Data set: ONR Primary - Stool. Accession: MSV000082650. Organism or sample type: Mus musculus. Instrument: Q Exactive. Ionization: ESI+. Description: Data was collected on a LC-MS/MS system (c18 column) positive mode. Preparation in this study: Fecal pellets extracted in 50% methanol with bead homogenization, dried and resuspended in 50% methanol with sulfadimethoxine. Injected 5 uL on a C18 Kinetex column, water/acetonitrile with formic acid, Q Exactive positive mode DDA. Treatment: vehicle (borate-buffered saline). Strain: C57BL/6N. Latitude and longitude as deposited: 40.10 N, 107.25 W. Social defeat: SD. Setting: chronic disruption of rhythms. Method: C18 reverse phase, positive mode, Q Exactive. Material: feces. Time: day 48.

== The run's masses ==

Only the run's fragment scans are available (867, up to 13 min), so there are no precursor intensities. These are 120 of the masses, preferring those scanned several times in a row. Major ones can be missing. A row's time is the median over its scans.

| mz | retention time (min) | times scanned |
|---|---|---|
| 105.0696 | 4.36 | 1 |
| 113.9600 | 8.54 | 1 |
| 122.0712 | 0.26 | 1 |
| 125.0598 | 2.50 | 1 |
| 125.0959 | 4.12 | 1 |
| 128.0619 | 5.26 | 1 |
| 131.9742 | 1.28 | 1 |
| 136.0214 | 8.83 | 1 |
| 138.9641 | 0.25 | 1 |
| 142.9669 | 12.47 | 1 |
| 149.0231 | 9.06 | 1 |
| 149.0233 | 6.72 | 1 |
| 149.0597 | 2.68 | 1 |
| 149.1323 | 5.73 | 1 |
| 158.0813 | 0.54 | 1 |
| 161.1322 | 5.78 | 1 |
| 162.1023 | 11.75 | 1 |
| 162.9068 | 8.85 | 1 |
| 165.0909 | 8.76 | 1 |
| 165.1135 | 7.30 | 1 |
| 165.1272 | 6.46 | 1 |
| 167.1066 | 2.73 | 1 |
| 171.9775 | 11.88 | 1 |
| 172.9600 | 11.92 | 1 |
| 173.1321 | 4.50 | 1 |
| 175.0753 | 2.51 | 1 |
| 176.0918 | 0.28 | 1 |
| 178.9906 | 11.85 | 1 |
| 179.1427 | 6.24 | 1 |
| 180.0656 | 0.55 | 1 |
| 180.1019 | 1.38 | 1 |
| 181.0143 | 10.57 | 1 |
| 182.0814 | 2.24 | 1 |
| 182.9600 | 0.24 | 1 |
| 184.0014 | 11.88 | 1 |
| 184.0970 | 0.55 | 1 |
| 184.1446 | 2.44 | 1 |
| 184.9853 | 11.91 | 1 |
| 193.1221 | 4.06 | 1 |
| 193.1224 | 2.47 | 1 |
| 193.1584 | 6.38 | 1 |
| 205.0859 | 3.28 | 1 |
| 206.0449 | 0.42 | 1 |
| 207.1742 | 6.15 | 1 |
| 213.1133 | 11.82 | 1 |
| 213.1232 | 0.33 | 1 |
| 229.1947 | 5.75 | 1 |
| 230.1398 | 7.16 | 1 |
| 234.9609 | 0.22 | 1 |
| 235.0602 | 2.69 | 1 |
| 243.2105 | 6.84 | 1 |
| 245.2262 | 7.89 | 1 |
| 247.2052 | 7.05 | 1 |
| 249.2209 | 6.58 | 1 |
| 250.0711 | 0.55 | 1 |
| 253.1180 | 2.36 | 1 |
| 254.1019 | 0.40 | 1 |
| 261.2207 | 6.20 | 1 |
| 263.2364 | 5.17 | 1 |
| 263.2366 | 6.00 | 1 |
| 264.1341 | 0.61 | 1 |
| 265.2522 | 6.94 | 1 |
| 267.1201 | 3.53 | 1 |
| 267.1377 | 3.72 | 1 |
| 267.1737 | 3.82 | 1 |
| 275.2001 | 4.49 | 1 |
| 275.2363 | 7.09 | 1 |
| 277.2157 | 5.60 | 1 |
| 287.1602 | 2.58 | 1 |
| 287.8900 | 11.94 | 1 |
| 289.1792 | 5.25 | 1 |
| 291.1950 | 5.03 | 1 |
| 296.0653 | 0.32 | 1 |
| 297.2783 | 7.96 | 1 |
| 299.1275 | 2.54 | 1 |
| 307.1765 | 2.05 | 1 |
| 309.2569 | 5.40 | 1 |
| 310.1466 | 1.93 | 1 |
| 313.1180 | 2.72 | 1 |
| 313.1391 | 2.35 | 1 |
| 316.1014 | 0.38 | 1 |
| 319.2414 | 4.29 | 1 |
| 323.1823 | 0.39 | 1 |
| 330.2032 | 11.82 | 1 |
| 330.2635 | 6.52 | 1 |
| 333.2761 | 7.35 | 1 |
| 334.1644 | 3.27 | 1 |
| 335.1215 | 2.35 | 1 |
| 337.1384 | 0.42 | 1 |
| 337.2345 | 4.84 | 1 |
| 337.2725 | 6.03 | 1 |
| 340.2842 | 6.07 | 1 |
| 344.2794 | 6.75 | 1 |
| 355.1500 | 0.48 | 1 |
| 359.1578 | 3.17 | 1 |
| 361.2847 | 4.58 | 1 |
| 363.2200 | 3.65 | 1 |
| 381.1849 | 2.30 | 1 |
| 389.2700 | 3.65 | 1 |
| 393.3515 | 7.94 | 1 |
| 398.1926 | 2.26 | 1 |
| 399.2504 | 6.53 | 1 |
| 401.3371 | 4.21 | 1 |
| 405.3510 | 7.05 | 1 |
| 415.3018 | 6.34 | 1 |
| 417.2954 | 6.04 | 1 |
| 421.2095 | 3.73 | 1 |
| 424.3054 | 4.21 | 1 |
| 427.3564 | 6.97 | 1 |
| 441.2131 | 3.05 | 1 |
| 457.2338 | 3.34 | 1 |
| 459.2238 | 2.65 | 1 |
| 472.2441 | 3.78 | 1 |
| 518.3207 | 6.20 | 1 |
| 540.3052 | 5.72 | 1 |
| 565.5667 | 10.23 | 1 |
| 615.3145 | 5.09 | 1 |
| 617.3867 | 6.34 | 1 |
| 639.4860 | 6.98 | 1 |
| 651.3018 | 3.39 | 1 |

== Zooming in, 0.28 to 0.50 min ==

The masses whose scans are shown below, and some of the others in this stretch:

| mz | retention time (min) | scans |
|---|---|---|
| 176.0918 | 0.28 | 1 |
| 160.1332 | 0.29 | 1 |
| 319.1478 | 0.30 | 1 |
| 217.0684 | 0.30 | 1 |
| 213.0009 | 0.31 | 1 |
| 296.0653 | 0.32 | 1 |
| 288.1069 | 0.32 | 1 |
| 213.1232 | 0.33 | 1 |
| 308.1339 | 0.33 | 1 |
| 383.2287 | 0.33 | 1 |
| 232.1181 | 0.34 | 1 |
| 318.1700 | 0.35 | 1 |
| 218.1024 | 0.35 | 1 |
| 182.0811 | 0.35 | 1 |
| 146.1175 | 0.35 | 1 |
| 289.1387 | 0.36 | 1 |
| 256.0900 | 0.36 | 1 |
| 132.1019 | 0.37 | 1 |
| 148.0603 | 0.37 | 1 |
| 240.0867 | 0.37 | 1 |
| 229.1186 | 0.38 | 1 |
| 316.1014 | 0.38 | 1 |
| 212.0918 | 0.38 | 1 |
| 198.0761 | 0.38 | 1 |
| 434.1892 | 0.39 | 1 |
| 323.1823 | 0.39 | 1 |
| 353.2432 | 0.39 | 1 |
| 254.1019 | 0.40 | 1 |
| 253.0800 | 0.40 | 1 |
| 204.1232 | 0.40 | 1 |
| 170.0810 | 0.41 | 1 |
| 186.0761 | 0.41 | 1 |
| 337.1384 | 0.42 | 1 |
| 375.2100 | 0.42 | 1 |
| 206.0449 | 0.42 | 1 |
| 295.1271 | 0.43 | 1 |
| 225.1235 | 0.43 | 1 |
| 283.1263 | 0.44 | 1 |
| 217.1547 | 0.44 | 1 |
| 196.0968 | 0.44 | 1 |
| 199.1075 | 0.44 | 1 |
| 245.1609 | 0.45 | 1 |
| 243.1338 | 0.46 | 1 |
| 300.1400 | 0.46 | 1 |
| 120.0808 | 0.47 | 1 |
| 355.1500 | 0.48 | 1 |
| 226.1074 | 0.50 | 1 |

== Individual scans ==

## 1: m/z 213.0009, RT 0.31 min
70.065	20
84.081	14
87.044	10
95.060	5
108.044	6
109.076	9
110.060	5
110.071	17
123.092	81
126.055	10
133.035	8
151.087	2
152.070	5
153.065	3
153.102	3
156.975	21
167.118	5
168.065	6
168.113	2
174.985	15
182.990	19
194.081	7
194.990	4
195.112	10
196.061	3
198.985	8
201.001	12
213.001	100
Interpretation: Precursor loses CH2O to 182.990, HPO3 to 133.035. Formula: undetermined. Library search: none.

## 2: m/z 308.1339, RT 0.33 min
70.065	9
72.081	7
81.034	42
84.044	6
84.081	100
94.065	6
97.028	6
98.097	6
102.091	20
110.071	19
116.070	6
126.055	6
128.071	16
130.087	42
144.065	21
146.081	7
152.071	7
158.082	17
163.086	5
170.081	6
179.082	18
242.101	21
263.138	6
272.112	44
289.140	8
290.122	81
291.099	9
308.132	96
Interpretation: Precursor loses C6H12O6 to 128.071. Small ions: 170.081 C8H12NO3+, 146.081 C6H12NO3+, 144.065 C6H10NO3+, 130.087 C6H12NO2+, 128.071 C6H10NO2+, 126.055 C6H8NO2+, 116.070 C5H10NO2+, 110.071 C5H8N3+, 102.091 C5H12NO+, 98.097 C6H12N+, 94.065 C6H8N+, 84.081 C5H10N+, 84.044 C4H6NO+, 81.034 C5H5O+, 72.081 C4H10N+, 70.065 C4H8N+. Formula: undetermined. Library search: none.

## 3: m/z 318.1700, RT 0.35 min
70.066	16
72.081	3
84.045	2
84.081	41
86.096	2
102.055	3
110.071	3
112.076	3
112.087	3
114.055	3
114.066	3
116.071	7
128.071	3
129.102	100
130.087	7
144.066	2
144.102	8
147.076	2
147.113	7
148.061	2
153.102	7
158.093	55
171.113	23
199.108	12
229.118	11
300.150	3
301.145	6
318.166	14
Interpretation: Small ions: 171.113 C8H15N2O2+, 158.093 C6H12N3O2+, 153.102 C8H13N2O+, 147.113 C6H15N2O2+, 144.102 C7H14NO2+, 130.087 C6H12NO2+, 129.102 C6H13N2O+, 116.071 C5H10NO2+, 84.081 C5H10N+, 70.066 C4H8N+. Formula: undetermined. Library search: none.

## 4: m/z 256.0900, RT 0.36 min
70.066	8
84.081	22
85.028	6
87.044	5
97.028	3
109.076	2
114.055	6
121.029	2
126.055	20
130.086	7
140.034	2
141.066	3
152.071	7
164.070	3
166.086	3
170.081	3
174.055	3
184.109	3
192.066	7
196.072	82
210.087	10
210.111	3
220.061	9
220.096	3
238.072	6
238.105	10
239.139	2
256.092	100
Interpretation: Small ions: 130.086 C6H12NO2+, 126.055 C6H8NO2+, 114.055 C5H8NO2+, 87.044 C4H7O2+, 85.028 C4H5O2+, 70.066 C4H8N+. Formula: undetermined. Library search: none.

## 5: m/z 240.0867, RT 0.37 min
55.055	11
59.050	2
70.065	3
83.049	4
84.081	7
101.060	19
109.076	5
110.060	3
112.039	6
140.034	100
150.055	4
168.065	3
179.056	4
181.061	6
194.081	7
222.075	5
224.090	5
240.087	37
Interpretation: C11H14NO5+; most likely C11H13NO5 as [M+H]+. No structure assigned. Estimated probability 0.98. Class: Pyridines and derivatives.
Peak assignments: 55.055 C4H7+; 84.081 C5H10N+; 101.060 C5H9O2+; 112.039 C5H6NO2+; 140.034 C6H6NO3+; 194.081 C10H12NO3+; 240.087 C11H14NO5+ (precursor)

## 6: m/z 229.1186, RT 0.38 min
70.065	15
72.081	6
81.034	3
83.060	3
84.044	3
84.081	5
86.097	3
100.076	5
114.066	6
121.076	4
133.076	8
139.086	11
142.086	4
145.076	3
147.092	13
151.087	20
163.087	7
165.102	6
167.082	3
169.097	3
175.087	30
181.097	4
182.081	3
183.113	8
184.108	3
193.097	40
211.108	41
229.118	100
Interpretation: C10H17N2O4+; most likely C10H16N2O4 as [M+H]+. No structure assigned. Estimated probability 0.96. Class: Diazines.
Peak assignments: 70.065 C4H8N+; 72.081 C4H10N+; 81.034 C5H5O+; 83.060 C4H7N2+; 84.044 C4H6NO+; 84.081 C5H10N+; 86.097 C5H12N+; 100.076 C5H10NO+; 121.076 C7H9N2+; 133.076 C8H9N2+; 139.086 C7H11N2O+; 142.086 C7H12NO2+; 145.076 C9H9N2+; 147.092 C9H11N2+; 151.087 C8H11N2O+; 163.087 C9H11N2O+; 165.102 C9H13N2O+; 167.082 C8H11N2O2+; 169.097 C8H13N2O2+; 175.087 C10H11N2O+; 181.097 C9H13N2O2+; 182.081 C9H12NO3+; 183.113 C9H15N2O2+; 193.097 C10H13N2O2+; 211.108 C10H15N2O3+; 229.118 C10H17N2O4+ (precursor)

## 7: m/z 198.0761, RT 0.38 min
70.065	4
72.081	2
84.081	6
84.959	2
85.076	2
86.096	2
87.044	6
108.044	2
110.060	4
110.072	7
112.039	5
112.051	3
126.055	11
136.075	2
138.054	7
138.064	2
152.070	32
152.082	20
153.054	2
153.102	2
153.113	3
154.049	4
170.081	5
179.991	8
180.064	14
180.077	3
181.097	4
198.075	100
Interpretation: Composition C9H12NO4+; not identified further. Estimated probability 0.99.
Peak assignments: 70.065 C4H8N+; 84.081 C5H10N+; 87.044 C4H7O2+; 108.044 C6H6NO+; 110.060 C6H8NO+; 112.039 C5H6NO2+; 126.055 C6H8NO2+; 136.075 C8H10NO+; 138.054 C7H8NO2+; 152.070 C8H10NO2+; 153.054 C8H9O3+; 154.049 C7H8NO3+; 170.081 C8H12NO3+; 198.075 C9H12NO4+ (precursor)

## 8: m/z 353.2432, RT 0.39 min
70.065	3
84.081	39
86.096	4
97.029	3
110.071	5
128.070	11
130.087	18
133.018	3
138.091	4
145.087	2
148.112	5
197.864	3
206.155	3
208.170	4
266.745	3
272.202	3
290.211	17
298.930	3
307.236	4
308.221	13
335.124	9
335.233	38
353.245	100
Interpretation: Composition C19H33N2O4+; not identified further. Estimated probability 0.99.
Peak assignments: 70.065 C4H8N+; 84.081 C5H10N+; 86.096 C5H12N+; 97.029 C5H5O2+; 128.070 C6H10NO2+; 130.087 C6H12NO2+; 138.091 C8H12NO+; 148.112 C10H14N+; 208.170 C13H22NO+; 272.202 C18H26NO+; 290.211 C18H28NO2+; 308.221 C18H30NO3+; 335.233 C19H31N2O3+; 353.245 C19H33N2O4+ (precursor)
Structure candidates for C19H32N2O4 [M+H]+, most likely first: CC(C)CC(=NCCCCC(N)C(=O)O)C1=C(O)CC(C)(C)CC1=O 35%; something else 65%

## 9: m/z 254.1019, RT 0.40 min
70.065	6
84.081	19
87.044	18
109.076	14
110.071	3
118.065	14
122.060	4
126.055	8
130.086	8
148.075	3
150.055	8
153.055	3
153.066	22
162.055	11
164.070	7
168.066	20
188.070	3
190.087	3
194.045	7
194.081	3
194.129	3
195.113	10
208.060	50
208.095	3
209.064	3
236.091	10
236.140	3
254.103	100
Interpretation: Composition C12H16NO5+; not identified further. Estimated probability 0.99.
Peak assignments: 70.065 C4H8N+; 84.081 C5H10N+; 87.044 C4H7O2+; 118.065 C8H8N+; 122.060 C7H8NO+; 126.055 C6H8NO2+; 130.086 C6H12NO2+; 148.075 C9H10NO+; 150.055 C8H8NO2+; 153.055 C8H9O3+; 162.055 C9H8NO2+; 164.070 C9H10NO2+; 168.066 C8H10NO3+; 188.070 C11H10NO2+; 190.087 C11H12NO2+; 194.045 C9H8NO4+; 194.081 C10H12NO3+; 208.060 C10H10NO4+; 236.091 C12H14NO4+; 254.103 C12H16NO5+ (precursor)

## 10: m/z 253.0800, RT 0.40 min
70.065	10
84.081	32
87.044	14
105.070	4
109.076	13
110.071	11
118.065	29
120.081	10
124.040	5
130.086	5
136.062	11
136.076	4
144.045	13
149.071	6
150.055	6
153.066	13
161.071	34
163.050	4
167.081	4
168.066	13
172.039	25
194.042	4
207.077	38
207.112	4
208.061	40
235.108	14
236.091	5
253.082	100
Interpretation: C11H13N2O5+; most likely C11H12N2O5 as [M+H]+. No structure assigned. Estimated probability 0.83.
Peak assignments: 70.065 C4H8N+; 84.081 C5H10N+; 87.044 C4H7O2+; 105.070 C8H9+; 109.076 C6H9N2+; 118.065 C8H8N+; 120.081 C8H10N+; 124.040 C6H6NO2+; 136.076 C8H10NO+; 144.045 C9H6NO+; 149.071 C8H9N2O+; 150.055 C8H8NO2+; 153.066 C7H9N2O2+; 161.071 C9H9N2O+; 163.050 C8H7N2O2+; 167.081 C8H11N2O2+; 168.066 C8H10NO3+; 172.039 C10H6NO2+; 207.077 C10H11N2O3+; 208.061 C10H10NO4+; 253.082 C11H13N2O5+ (precursor)
Structure candidates for C11H12N2O5 [M+H]+, most likely first: 2-[(2-aminobenzoyl)amino]butanedioic acid, Nc1ccccc1C(=O)NC(CC(=O)O)C(=O)O 10%; something else 90%

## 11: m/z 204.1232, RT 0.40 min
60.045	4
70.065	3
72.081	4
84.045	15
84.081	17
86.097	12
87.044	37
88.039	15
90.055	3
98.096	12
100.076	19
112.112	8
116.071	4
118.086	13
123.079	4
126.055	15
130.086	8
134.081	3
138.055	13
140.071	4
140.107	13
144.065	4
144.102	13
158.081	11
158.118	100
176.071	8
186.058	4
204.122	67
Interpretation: Composition C9H18NO4+; not identified further. Estimated probability 0.99. Class: Carboxylic acids and derivatives.
Peak assignments: 60.045 C2H6NO+; 72.081 C4H10N+; 84.045 C4H6NO+; 84.081 C5H10N+; 86.097 C5H12N+; 87.044 C4H7O2+; 88.039 C3H6NO2+; 98.096 C6H12N+; 100.076 C5H10NO+; 112.112 C7H14N+; 118.086 C5H12NO2+; 126.055 C6H8NO2+; 130.086 C6H12NO2+; 138.055 C7H8NO2+; 140.107 C8H14NO+; 144.102 C7H14NO2+; 158.081 C7H12NO3+; 158.118 C8H16NO2+; 204.122 C9H18NO4+ (precursor)

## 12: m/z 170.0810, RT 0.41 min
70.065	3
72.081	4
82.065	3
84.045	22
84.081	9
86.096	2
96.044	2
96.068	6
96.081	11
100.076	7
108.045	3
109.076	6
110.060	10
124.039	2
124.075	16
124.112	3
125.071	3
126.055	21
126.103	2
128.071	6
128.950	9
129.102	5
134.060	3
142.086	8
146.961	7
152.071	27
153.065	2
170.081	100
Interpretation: Composition C8H12NO3+; not identified further. Estimated probability 1.00.
Peak assignments: 70.065 C4H8N+; 72.081 C4H10N+; 82.065 C5H8N+; 84.045 C4H6NO+; 84.081 C5H10N+; 86.096 C5H12N+; 96.044 C5H6NO+; 96.081 C6H10N+; 100.076 C5H10NO+; 108.045 C6H6NO+; 110.060 C6H8NO+; 124.039 C6H6NO2+; 124.075 C7H10NO+; 126.055 C6H8NO2+; 128.071 C6H10NO2+; 134.060 C8H8NO+; 142.086 C7H12NO2+; 152.071 C8H10NO2+; 170.081 C8H12NO3+ (precursor)

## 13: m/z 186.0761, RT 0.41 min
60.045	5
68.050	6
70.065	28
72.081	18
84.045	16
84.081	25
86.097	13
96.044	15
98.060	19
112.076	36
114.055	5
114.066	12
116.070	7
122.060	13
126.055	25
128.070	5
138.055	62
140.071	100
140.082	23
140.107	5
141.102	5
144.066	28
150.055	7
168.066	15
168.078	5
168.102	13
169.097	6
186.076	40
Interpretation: Composition C8H12NO4+; not identified further. Estimated probability 1.00.
Peak assignments: 60.045 C2H6NO+; 68.050 C4H6N+; 70.065 C4H8N+; 72.081 C4H10N+; 84.045 C4H6NO+; 84.081 C5H10N+; 86.097 C5H12N+; 96.044 C5H6NO+; 98.060 C5H8NO+; 112.076 C6H10NO+; 114.055 C5H8NO2+; 116.070 C5H10NO2+; 122.060 C7H8NO+; 126.055 C6H8NO2+; 128.070 C6H10NO2+; 138.055 C7H8NO2+; 140.071 C7H10NO2+; 144.066 C6H10NO3+; 150.055 C8H8NO2+; 168.066 C8H10NO3+; 186.076 C8H12NO4+ (precursor)
Structure candidates, most likely first: N-acetylglucosamine, CC(=O)NC1C(O)OC(CO)C(O)C1O as [M+H-2H2O]+ 28%; CC(=O)NC1=CC(O)C(CO)OC1O as [M+H-H2O]+ 7%; CC(=O)NC1C2OCC(O2)C(O)C1O as [M+H-H2O]+ 6%; N-Acetyl-D-Mannosamine, CC(=O)NC(C=O)C(O)C(O)C(O)CO as [M+H-2H2O]+ 5%; CC(=O)NC1C(O)OC2COC1C2O as [M+H-H2O]+ 3%; something else 51%

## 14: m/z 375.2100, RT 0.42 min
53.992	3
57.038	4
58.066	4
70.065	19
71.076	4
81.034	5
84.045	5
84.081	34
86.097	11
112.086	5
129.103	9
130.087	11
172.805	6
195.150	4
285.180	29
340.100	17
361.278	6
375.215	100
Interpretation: Small ions: 130.087 C6H12NO2+, 129.103 C6H13N2O+, 86.097 C5H12N+, 84.081 C5H10N+, 84.045 C4H6NO+, 81.034 C5H5O+, 70.065 C4H8N+, 58.066 C3H8N+. Formula: undetermined. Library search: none.

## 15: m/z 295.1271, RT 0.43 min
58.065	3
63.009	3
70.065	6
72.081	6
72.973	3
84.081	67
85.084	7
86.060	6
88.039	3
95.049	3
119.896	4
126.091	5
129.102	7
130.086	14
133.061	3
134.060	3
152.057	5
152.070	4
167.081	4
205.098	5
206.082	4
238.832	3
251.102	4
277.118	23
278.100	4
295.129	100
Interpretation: Small ions: 130.086 C6H12NO2+, 126.091 C7H12NO+, 86.060 C4H8NO+, 84.081 C5H10N+, 72.081 C4H10N+, 70.065 C4H8N+. Formula: undetermined. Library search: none.

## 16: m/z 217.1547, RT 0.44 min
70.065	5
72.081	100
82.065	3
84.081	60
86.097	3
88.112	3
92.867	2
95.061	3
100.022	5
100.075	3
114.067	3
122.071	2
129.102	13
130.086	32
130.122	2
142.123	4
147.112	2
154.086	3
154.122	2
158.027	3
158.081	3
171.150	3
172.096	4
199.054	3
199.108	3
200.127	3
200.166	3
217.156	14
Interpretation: C10H21N2O3+; most likely C10H20N2O3 as [M+H]+. No structure assigned. Estimated probability 0.94. Class: Carboxylic acids and derivatives.
Peak assignments: 70.065 C4H8N+; 72.081 C4H10N+; 84.081 C5H10N+; 129.102 C6H13N2O+; 130.086 C6H12NO2+; 142.123 C8H16NO+; 172.096 C8H14NO3+; 217.156 C10H21N2O3+ (precursor)

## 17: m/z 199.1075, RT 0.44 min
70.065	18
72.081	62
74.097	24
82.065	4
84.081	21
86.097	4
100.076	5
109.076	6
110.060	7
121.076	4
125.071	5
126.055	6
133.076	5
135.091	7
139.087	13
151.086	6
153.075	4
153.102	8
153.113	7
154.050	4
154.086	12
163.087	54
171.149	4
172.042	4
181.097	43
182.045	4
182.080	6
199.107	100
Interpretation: Composition C9H15N2O3+; not identified further. Estimated probability 0.99.
Peak assignments: 70.065 C4H8N+; 72.081 C4H10N+; 74.097 C4H12N+; 82.065 C5H8N+; 84.081 C5H10N+; 86.097 C5H12N+; 100.076 C5H10NO+; 109.076 C6H9N2+; 110.060 C6H8NO+; 121.076 C7H9N2+; 125.071 C6H9N2O+; 126.055 C6H8NO2+; 133.076 C8H9N2+; 135.091 C8H11N2+; 139.087 C7H11N2O+; 151.086 C8H11N2O+; 153.102 C8H13N2O+; 154.050 C7H8NO3+; 154.086 C8H12NO2+; 163.087 C9H11N2O+; 181.097 C9H13N2O2+; 182.080 C9H12NO3+; 199.107 C9H15N2O3+ (precursor)

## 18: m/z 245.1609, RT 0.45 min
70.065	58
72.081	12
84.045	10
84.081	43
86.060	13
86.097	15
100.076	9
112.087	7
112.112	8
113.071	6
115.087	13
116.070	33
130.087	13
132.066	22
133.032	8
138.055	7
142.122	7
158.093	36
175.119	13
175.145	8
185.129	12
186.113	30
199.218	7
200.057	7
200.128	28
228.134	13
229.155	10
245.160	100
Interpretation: C10H21N4O3+; most likely C10H20N4O3 as [M+H]+. No structure assigned. Estimated probability 0.83.
Peak assignments: 70.065 C4H8N+; 72.081 C4H10N+; 84.045 C4H6NO+; 84.081 C5H10N+; 86.060 C4H8NO+; 86.097 C5H12N+; 100.076 C5H10NO+; 112.087 C5H10N3+; 112.112 C7H14N+; 113.071 C5H9N2O+; 115.087 C5H11N2O+; 116.070 C5H10NO2+; 130.087 C6H12NO2+; 132.066 C5H10NO3+; 138.055 C7H8NO2+; 142.122 C8H16NO+; 158.093 C6H12N3O2+; 175.119 C6H15N4O2+; 175.145 C8H19N2O2+; 185.129 C9H17N2O2+; 186.113 C9H16NO3+; 228.134 C10H18N3O3+; 245.160 C10H21N4O3+ (precursor)

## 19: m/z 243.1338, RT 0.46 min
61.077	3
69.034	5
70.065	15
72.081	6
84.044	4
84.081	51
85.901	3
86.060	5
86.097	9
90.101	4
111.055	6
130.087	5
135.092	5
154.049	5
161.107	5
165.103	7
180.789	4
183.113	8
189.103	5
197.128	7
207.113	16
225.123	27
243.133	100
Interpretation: Composition C11H19N2O4+; not identified further. Estimated probability 0.97. Class: Carboxylic acids and derivatives.
Peak assignments: 69.034 C4H5O+; 70.065 C4H8N+; 72.081 C4H10N+; 84.044 C4H6NO+; 84.081 C5H10N+; 86.060 C4H8NO+; 86.097 C5H12N+; 111.055 C5H7N2O+; 130.087 C6H12NO2+; 135.092 C8H11N2+; 161.107 C10H13N2+; 165.103 C9H13N2O+; 183.113 C9H15N2O2+; 189.103 C11H13N2O+; 197.128 C10H17N2O2+; 207.113 C11H15N2O2+; 225.123 C11H17N2O3+; 243.133 C11H19N2O4+ (precursor)

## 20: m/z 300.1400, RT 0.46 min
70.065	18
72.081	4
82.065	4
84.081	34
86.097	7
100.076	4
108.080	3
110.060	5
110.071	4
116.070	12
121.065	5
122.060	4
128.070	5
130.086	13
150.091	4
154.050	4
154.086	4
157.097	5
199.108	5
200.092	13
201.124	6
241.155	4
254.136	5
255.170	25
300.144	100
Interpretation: Small ions: 150.091 C9H12NO+, 121.065 C8H9O+, 116.070 C5H10NO2+, 110.060 C6H8NO+, 108.080 C7H10N+, 100.076 C5H10NO+, 86.097 C5H12N+, 84.081 C5H10N+, 82.065 C5H8N+, 72.081 C4H10N+, 70.065 C4H8N+. Formula: undetermined. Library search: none.

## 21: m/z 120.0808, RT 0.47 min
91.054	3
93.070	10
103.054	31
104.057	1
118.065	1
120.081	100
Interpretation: Composition C8H10N+; not identified further. Estimated probability 1.00.
Peak assignments: 91.054 C7H7+; 93.070 C7H9+; 103.054 C8H7+; 120.081 C8H10N+ (precursor)

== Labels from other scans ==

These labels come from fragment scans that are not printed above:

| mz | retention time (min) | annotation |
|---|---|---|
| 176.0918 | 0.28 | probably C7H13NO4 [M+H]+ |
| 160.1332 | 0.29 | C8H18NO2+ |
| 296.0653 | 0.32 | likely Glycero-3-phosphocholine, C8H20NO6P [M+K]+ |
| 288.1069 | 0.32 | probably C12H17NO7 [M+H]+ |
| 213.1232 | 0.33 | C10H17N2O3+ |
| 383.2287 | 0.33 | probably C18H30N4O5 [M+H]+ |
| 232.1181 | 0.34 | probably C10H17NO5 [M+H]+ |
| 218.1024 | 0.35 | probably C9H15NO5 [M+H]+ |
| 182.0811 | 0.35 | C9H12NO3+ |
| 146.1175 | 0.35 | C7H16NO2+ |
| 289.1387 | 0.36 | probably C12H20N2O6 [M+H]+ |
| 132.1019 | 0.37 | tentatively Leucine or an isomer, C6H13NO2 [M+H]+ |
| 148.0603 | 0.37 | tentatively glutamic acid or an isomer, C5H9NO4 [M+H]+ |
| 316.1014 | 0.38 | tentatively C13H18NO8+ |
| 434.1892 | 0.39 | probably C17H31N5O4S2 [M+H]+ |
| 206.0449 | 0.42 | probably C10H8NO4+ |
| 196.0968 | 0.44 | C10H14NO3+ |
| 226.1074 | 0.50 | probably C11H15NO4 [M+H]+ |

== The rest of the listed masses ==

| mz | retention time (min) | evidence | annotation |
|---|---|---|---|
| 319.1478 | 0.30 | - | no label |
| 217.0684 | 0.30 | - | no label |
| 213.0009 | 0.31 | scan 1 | no label |
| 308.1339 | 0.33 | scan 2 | no label |
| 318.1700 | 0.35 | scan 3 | no label |
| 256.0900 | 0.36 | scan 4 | no label |
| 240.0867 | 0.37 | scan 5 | probably C11H13NO5 [M+H]+ |
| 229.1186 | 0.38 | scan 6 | probably C10H16N2O4 [M+H]+ |
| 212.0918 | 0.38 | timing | probably [M+H-NH3]+ of the molecule that gives 229.1186 (C10H16N2O4) |
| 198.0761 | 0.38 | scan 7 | C9H12NO4+ |
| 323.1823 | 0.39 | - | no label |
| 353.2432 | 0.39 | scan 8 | C19H33N2O4+ |
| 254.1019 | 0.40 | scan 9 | C12H16NO5+ |
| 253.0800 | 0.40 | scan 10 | probably C11H12N2O5 [M+H]+ |
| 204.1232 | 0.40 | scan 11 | C9H18NO4+ |
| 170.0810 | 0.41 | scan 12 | C8H12NO3+ |
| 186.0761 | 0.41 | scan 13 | C8H12NO4+ |
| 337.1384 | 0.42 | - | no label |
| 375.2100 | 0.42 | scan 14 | no label |
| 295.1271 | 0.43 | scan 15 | no label |
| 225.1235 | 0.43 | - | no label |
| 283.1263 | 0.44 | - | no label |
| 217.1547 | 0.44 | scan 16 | probably C10H20N2O3 [M+H]+ |
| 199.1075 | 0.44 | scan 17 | C9H15N2O3+ |
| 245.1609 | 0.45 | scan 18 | probably C10H20N4O3 [M+H]+ |
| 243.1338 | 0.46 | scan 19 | C11H19N2O4+ |
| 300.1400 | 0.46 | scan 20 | no label |
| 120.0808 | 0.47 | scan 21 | C8H10N+ |
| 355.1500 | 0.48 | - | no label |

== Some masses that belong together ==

- At 0.38 min, 2 masses probably come from one molecule, C10H16N2O4: 229.1186 [M+H]+ and 212.0918 [M+H-NH3]+.